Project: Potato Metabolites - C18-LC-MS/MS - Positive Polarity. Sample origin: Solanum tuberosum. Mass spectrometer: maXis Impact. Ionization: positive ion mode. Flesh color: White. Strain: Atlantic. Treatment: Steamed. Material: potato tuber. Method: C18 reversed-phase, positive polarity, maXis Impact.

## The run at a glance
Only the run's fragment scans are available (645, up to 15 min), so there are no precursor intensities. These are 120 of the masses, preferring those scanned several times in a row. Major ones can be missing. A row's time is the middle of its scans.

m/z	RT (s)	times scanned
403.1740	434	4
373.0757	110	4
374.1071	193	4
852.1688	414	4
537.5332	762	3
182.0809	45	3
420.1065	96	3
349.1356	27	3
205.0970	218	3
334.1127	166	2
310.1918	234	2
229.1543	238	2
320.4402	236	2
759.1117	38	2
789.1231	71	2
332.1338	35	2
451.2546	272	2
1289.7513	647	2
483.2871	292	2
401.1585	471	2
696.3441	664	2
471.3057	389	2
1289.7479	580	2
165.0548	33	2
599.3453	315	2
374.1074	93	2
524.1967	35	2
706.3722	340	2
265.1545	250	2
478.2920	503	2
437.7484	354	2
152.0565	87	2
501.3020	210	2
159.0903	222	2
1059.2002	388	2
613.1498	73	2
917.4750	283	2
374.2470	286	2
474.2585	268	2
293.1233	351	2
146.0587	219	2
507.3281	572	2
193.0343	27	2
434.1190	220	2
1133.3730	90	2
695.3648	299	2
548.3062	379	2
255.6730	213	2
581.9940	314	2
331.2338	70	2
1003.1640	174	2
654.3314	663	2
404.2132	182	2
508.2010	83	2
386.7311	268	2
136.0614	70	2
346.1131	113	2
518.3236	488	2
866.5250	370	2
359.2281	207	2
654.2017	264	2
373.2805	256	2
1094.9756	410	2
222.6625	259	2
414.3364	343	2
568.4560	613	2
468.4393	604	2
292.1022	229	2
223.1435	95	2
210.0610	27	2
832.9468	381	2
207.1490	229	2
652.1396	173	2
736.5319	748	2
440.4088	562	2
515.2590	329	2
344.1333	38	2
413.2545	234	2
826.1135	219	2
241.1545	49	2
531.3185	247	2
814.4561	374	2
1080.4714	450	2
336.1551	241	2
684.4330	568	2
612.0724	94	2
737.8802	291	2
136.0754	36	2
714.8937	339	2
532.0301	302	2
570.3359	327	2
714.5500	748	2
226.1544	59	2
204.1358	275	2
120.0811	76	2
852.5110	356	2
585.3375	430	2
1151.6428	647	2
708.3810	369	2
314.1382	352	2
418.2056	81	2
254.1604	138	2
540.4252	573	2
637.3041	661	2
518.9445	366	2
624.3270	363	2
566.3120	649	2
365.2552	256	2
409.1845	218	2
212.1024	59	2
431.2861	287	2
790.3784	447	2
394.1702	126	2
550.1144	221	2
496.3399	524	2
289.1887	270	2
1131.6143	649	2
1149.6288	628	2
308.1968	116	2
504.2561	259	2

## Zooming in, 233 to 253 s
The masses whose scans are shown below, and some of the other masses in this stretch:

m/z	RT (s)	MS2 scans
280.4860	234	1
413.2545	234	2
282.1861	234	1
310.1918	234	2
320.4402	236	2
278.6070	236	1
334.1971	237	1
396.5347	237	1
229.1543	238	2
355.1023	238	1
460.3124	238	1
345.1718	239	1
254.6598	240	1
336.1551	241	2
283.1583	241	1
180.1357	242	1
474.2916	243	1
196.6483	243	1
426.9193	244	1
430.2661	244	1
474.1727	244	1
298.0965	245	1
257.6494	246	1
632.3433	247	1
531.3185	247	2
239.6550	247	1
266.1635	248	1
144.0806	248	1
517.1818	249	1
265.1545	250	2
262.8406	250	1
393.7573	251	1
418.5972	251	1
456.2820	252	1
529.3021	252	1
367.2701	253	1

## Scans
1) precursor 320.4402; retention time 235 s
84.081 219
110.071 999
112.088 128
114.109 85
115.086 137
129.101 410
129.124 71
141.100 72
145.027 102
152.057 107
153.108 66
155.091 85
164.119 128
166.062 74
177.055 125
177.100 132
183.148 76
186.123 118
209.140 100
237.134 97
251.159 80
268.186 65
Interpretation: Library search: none. Formula: undetermined. By mass alone: 115.086 C5H11N2O+, 110.071 C5H8N3+, 84.081 C5H10N+. Possible markers: 110.071 (histidine immonium), 84.081 (lysine or pipecolate immonium).

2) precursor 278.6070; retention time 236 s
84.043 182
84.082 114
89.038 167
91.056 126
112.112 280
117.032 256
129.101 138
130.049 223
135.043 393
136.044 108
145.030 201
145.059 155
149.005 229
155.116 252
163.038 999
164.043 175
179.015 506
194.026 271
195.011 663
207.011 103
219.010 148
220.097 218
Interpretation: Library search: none. Formula: undetermined.

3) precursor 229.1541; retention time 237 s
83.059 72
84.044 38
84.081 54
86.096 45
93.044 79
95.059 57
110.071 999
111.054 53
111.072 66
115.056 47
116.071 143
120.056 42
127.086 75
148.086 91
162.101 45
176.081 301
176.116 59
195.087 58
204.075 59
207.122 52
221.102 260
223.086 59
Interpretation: The ion is C11H21N2O3+. This scan alone may not settle the call.

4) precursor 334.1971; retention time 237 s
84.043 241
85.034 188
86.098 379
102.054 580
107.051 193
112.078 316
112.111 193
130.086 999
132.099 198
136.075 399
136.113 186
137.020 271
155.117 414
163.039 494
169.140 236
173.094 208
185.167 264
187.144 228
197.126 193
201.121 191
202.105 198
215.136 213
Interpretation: Ion formula probably C14H28N3O6+. This spectrum alone may not be enough to confirm it. Confidence 0.72.
Peak formulas, by exact mass:
- 187.144 C9H19N2O2+
- 173.094 C10H11N3+•
- 163.039 C9H7O3+
- 155.117 C8H15N2O+
- 136.075 C8H10NO+
- 130.086 C6H12NO2+
- 112.111 C7H14N+
- 102.054 C4H8NO2+
- 84.043 C4H6NO+
Structure candidates for C14H27N3O6 [M+H]+, most likely first:
- Thr-Thr-Leu, CC(C)CC(NC(=O)C(NC(=O)C(N)C(C)O)C(C)O)C(=O)O: 12%
- Thr-Thr-Ile, CCC(C)C(NC(=O)C(NC(=O)C(N)C(C)O)C(C)O)C(=O)O: 4%
- something else: 84%

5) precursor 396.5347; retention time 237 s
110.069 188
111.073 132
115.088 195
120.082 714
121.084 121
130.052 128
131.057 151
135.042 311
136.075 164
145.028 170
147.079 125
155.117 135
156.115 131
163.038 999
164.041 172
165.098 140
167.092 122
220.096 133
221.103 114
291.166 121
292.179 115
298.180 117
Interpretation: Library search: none. Formula: undetermined. By mass alone: 136.075 C8H10NO+. Possible markers: 136.075 (tyrosine immonium).

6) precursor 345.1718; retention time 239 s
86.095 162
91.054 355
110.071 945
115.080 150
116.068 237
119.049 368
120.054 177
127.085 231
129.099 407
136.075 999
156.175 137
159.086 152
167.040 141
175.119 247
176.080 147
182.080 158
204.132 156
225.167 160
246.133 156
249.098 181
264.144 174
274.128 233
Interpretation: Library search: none. Formula: undetermined. By mass alone: 136.075 C8H10NO+, 110.071 C5H8N3+, 91.054 C7H7+, 86.095 C5H12N+. Possible markers: 136.075 (tyrosine immonium), 110.071 (histidine immonium), 91.054 (benzyl or tropylium).

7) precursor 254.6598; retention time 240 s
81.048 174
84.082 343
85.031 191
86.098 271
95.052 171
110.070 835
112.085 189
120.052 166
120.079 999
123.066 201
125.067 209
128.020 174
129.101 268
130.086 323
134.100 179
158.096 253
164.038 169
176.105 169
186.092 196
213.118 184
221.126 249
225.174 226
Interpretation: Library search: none. Formula: undetermined.

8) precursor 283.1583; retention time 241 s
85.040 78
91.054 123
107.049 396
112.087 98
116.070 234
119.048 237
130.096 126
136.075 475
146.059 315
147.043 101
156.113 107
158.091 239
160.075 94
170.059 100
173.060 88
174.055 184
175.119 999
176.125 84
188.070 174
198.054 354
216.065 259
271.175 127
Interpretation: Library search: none. Formula: undetermined. By mass alone: 130.096 C5H12N3O+, 91.054 C7H7+, 85.040 C3H5N2O+.

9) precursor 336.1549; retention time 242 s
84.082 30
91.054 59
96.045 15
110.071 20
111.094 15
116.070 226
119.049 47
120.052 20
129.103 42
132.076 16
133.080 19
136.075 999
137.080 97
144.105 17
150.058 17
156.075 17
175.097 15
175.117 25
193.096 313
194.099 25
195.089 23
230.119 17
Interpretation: [M+H]+ of C16H21N3O5; a weak lead is Gly-Tyr-Pro, NCC(=O)NC(Cc1ccc(O)cc1)C(=O)N1CCCC1C(=O)O or something close to it. Confidence 0.51. Class: Carboxylic acids and derivatives.
Peak formulas, by exact mass:
- 193.096 C10H13N2O2+
- 136.075 C8H10NO+
- 119.049 C8H7O+
- 116.070 C5H10NO2+
- 91.054 C7H7+
Structure candidates for C16H21N3O5 [M+H]+, most likely first:
- Gly-Tyr-Pro, NCC(=O)NC(Cc1ccc(O)cc1)C(=O)N1CCCC1C(=O)O: 43%
- Tyr-Gly-Pro, NC(Cc1ccc(O)cc1)C(=O)NCC(=O)N1CCCC1C(=O)O: 5%
- something else: 52%

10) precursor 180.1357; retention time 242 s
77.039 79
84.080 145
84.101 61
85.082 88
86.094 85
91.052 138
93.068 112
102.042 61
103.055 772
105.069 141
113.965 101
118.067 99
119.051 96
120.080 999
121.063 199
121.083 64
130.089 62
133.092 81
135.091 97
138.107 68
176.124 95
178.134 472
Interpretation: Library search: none. Formula: undetermined. Losses from the precursor: C3H9N to 121.063. By mass alone: 135.091 C8H11N2+, 105.069 C8H9+, 84.080 C5H10N+.

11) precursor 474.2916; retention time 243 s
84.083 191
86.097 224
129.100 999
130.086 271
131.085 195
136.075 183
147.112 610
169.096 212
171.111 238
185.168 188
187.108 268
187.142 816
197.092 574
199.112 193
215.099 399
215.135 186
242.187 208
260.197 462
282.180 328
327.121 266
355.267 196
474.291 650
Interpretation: Ion formula probably C21H40N5O7+. Confidence 0.58.
Peak formulas, by exact mass:
- 474.291 C21H40N5O7+ precursor
- 282.180 C14H24N3O3+
- 215.099 C4H15N4O6+
- 199.112 C14H15O+
- 197.092 C9H13N2O3+
- 187.108 C8H15N2O3+
- 171.111 C8H15N2O2+
- 169.096 C8H13N2O2+
- 147.112 C6H15N2O2+
- 136.075 C8H10NO+
- 131.085 C10H11+
- 130.086 C6H12NO2+

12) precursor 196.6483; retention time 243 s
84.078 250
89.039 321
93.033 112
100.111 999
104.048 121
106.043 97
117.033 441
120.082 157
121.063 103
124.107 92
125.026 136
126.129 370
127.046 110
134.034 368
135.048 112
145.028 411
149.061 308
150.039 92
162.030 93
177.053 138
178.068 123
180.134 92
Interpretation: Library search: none. Formula: undetermined.

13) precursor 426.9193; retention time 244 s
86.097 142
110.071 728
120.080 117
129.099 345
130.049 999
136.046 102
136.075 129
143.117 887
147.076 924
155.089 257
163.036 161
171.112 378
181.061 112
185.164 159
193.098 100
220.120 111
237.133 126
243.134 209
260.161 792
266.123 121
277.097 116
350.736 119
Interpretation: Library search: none. Formula: undetermined. By mass alone: 147.076 C5H11N2O3+, 130.049 C5H8NO3+, 86.097 C5H12N+.

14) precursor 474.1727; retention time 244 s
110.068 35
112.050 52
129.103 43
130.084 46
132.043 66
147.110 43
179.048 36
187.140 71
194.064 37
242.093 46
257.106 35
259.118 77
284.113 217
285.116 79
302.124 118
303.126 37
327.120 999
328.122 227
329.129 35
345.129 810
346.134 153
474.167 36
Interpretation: [M+H]+ of C20H23N7O7, probably Folinic acid, Nc1nc(=O)c2c([nH]1)NCC(CNc1ccc(C(=O)NC(CCC(=O)O)C(=O)O)cc1)N2C=O. Confidence 0.73. Class: Carboxylic acids and derivatives.
Peak formulas, by exact mass:
- 474.167 C20H24N7O7+ precursor
- 345.129 C15H17N6O4+
- 302.124 C14H16N5O3+
- 132.043 C8H6NO+
- 112.050 C4H6N3O+
Structure candidates for C20H23N7O7 [M+H]+, most likely first:
- Folinic acid, Nc1nc(=O)c2c([nH]1)NCC(CNc1ccc(C(=O)NC(CCC(=O)O)C(=O)O)cc1)N2C=O: 73%
- CN1C(=O)c2nc(N)nc(=O)n2CC1CNc1ccc(C(=O)NC(CCC(=O)O)C(=O)O)cc1: 5%
- 10-Formyltetrahydrofolate, Nc1nc2c(c(=O)[nH]1)NC(CN(C=O)c1ccc(C(=O)NC(CCC(=O)O)C(=O)O)cc1)CN2: 3%
- something else: 19%

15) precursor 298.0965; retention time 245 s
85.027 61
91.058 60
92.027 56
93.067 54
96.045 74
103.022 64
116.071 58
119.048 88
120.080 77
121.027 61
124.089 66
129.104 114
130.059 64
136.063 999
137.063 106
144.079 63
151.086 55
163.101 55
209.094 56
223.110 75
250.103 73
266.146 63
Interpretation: Ion formula probably C11H16N5O3S+. Confidence 0.66.
Peak formulas, by exact mass:
- 151.086 C8H11N2O+
- 136.063 C7H8N2O+•
- 121.027 C7H5O2+
- 119.048 C8H7O+
- 116.071 C5H10NO2+
- 103.022 C4H7OS+
- 96.045 C5H6NO+
- 85.027 C4H5O2+
Structure candidates for C11H15N5O3S [M+H]+, most likely first:
- 5'-methylthioadenosine, CSCC1OC(n2cnc3c(N)ncnc32)C(O)C1O: 7%
- CSC1C(O)C(CO)OC1n1cnc2c(N)ncnc21: 5%
- something else: 88%

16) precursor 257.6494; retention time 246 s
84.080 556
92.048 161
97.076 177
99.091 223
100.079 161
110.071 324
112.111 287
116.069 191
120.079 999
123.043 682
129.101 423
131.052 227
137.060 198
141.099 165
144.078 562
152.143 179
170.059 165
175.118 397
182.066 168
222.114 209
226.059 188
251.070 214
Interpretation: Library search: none. Formula: undetermined.

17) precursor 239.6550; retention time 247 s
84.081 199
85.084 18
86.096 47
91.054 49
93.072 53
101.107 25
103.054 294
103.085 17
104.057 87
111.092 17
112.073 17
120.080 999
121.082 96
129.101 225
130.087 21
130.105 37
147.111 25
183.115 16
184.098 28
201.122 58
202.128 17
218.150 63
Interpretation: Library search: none. Formula: undetermined.

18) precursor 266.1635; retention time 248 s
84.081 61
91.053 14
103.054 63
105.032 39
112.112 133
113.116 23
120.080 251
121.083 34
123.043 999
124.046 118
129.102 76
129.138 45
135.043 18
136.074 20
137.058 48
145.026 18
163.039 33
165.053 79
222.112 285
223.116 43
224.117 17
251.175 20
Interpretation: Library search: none. Formula: undetermined. By mass alone: 112.112 C7H14N+, 103.054 C8H7+, 84.081 C5H10N+.

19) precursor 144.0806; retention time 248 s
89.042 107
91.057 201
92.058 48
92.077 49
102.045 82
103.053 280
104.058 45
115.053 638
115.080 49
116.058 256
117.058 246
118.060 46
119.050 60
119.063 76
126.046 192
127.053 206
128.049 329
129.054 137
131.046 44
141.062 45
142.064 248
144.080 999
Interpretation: The ion is C10H10N+. This scan alone may not settle the call. Confidence 0.98.
Peak formulas, by exact mass:
- 144.080 C10H10N+ precursor
- 128.049 C9H6N+ (loss of CH4)
- 127.053 C10H7+ (loss of NH3)
- 126.046 C10H6+•
- 117.058 C8H7N+•
- 115.053 C9H7+ (loss of CH3N)

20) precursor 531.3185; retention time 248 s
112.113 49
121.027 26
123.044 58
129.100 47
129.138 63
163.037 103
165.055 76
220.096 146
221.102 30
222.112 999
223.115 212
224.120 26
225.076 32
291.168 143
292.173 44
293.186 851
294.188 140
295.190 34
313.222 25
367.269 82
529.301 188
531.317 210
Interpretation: [M+H]+ of C28H42N4O6, probably Kukoamine A, O=C(CCc1ccc(O)c(O)c1)NCCCNCCCCNCCCNC(=O)CCc1ccc(O)c(O)c1. Confidence 0.72. Class: Phenols.
Peak formulas, by exact mass:
- 531.317 C28H43N4O6+ precursor
- 367.269 C19H35N4O3+
- 293.186 C16H25N2O3+
- 291.168 C16H23N2O3+
- 222.112 C12H16NO3+
- 220.096 C12H14NO3+
- 163.037 C7H5N3O2+•
- 129.138 C7H17N2+
- 123.044 C7H7O2+
Structure candidates for C28H42N4O6 [M+H]+, most likely first:
- Kukoamine A, O=C(CCc1ccc(O)c(O)c1)NCCCNCCCCNCCCNC(=O)CCc1ccc(O)c(O)c1: 72%
- Kukoamine B, NCCCN(CCCCNCCCNC(=O)CCc1ccc(O)c(O)c1)C(=O)CCc1ccc(O)c(O)c1: 21%
- Kukoamine C, NCCCN(CCCCN(CCCN)C(=O)CCc1ccc(O)c(O)c1)C(=O)CCc1ccc(O)c(O)c1: 3%
- something else: 4%

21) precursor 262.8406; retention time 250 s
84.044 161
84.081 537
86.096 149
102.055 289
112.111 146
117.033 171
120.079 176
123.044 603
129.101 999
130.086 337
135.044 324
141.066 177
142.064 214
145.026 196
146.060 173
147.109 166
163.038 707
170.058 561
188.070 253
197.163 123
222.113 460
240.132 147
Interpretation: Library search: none. Formula: undetermined.

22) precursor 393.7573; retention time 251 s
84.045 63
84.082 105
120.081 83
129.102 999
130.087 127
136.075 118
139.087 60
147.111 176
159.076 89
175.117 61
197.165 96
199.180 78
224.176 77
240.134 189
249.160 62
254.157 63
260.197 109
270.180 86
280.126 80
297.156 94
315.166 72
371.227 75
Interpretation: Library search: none. Formula: undetermined. By mass alone: 159.076 C6H11N2O3+, 84.045 C4H6NO+.

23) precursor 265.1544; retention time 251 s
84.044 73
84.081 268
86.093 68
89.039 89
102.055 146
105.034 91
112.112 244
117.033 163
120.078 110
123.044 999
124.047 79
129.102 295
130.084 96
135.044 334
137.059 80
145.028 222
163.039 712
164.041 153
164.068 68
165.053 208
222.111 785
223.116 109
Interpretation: Ion C14H21N2O3+, likely [M+H]+ of C14H20N2O3; structure open. Confidence 0.77.
Peak formulas, by exact mass:
- 222.111 C12H16NO3+ (loss of C2H5N)
- 165.053 C9H9O3+
- 163.039 C9H7O3+
- 145.028 C9H5O2+
- 137.059 C8H9O2+
- 135.044 C8H7O2+
- 123.044 C7H7O2+
- 117.033 C8H5O+
- 112.112 C7H14N+
- 102.055 C4H8NO2+
- 89.039 C7H5+
- 84.081 C5H10N+
- 84.044 C4H6NO+
Structure candidates for C14H20N2O3 [M+H]+, most likely first:
- N-(5-aminopentyl)-3-(3,4-dihydroxyphenyl)prop-2-enamide, NCCCCCNC(=O)C=Cc1ccc(O)c(O)c1 (in silico): 15%
- something else: 85%

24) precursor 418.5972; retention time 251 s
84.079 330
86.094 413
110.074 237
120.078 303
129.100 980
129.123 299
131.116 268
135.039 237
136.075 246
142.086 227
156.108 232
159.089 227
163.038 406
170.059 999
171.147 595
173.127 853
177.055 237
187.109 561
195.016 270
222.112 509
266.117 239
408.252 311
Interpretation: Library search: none. Formula: undetermined.

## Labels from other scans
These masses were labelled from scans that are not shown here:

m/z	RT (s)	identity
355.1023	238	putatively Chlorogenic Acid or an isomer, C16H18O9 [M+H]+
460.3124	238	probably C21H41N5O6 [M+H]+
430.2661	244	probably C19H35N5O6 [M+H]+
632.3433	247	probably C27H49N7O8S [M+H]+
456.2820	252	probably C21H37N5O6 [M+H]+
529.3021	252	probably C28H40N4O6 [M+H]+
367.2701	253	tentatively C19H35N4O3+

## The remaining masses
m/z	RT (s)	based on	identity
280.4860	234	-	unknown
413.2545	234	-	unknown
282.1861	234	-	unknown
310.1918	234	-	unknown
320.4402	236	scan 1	unknown
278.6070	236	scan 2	unknown
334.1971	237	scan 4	tentatively C14H28N3O6+
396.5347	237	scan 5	unknown
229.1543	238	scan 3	probably C11H21N2O3+
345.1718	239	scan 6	unknown
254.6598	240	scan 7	unknown
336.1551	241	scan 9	tentatively Gly-Tyr-Pro or an isomer, C16H21N3O5 [M+H]+
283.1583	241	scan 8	unknown
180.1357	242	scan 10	unknown
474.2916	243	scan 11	tentatively C21H40N5O7+
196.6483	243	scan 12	unknown
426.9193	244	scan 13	unknown
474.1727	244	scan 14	likely Folinic acid, C20H23N7O7 [M+H]+
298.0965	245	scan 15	tentatively C11H16N5O3S+
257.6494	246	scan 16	unknown
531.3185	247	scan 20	likely Kukoamine A, C28H42N4O6 [M+H]+
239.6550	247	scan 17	unknown
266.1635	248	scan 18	unknown
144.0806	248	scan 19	probably C10H10N+
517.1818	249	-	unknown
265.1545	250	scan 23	probably C14H20N2O3 [M+H]+
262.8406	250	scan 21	unknown
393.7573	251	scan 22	unknown
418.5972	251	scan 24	unknown